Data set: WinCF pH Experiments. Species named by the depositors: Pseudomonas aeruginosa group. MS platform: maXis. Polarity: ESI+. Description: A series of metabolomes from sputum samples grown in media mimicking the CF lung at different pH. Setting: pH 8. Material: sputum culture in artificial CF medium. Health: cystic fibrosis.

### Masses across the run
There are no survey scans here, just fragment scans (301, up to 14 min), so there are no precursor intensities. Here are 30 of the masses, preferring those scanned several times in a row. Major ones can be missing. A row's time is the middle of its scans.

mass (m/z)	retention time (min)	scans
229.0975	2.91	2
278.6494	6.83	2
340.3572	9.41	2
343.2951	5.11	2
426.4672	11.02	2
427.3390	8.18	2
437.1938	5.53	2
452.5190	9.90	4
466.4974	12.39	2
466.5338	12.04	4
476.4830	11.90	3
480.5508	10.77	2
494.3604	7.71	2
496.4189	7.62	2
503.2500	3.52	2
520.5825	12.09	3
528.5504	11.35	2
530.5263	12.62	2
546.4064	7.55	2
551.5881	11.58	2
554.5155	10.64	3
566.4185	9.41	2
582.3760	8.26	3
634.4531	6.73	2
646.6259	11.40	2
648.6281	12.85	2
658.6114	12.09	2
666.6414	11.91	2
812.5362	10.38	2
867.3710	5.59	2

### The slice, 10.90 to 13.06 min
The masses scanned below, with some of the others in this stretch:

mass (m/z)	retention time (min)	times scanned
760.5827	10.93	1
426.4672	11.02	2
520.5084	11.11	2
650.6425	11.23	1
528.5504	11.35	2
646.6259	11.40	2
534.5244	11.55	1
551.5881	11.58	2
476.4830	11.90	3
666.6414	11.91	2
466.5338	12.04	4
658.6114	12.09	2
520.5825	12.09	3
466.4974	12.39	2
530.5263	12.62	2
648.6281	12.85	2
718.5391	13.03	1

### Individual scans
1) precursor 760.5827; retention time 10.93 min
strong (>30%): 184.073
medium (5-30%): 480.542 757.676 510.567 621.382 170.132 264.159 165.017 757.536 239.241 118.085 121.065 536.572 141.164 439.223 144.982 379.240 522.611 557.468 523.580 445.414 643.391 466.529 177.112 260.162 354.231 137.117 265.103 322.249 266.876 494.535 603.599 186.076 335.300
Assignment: Fragments are those of a phosphatidylcholine. Mass fits PC 34:1, C42H82NO8P, as [M+H]+. Only the total of carbons and double bonds is known.

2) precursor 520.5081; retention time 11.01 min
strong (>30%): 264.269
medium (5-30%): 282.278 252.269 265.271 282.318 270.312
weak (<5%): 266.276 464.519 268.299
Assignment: The fragments point to ceramide: Cer 18:1;O2/16:0, C34H67NO3, [M+H-H2O]+. Double-bond positions are not determined.

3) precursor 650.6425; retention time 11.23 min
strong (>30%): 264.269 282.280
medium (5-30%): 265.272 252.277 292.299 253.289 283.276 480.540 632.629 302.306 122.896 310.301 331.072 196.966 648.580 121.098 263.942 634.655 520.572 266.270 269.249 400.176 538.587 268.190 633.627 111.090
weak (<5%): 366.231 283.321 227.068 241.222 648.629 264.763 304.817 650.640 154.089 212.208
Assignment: Lipid: Cer 18:1;O2/24:0 (C42H83NO3, [M+H]+).

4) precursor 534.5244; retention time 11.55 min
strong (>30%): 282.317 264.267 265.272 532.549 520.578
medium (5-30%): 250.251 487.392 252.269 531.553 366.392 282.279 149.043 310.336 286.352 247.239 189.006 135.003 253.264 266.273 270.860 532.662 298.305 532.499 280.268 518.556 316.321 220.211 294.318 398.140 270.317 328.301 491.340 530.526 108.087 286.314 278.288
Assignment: Level 3: Cer 35:1;O2 | C35H69NO3 | [M+H-H2O]+. Only the total of carbons and double bonds is known.

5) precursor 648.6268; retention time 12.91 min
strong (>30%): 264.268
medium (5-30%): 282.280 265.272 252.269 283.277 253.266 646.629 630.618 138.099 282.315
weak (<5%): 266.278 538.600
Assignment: The fragments point to ceramide: Cer 18:1;O2/24:1, C42H81NO3, [M+H]+.

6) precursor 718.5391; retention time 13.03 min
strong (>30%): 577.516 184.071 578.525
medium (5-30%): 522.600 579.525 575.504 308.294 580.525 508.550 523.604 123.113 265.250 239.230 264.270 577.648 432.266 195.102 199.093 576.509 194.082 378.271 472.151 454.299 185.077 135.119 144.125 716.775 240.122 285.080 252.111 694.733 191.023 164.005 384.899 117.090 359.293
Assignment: Ion formula C39H77NO8P+; adduct and structure open. Confidence 0.99. Likely class: Glycerophospholipids.

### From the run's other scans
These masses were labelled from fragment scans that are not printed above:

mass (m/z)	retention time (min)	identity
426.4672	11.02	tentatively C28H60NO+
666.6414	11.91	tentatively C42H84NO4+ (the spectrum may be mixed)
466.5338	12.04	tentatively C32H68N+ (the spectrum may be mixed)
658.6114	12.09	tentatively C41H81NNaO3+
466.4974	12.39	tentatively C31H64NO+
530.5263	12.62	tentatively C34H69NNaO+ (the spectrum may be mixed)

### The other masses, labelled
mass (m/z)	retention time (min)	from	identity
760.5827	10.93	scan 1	PC 34:1, C42H82NO8P [M+H]+
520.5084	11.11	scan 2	Cer 18:1;O2/16:0, C34H67NO3 [M+H-H2O]+
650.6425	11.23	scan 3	Cer 18:1;O2/24:0, C42H83NO3 [M+H]+
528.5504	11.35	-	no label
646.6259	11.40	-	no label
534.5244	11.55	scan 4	Cer 35:1;O2, C35H69NO3 [M+H-H2O]+
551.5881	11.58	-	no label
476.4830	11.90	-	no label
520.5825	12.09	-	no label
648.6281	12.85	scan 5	Cer 18:1;O2/24:1, C42H81NO3 [M+H]+
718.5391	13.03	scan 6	C39H77NO8P+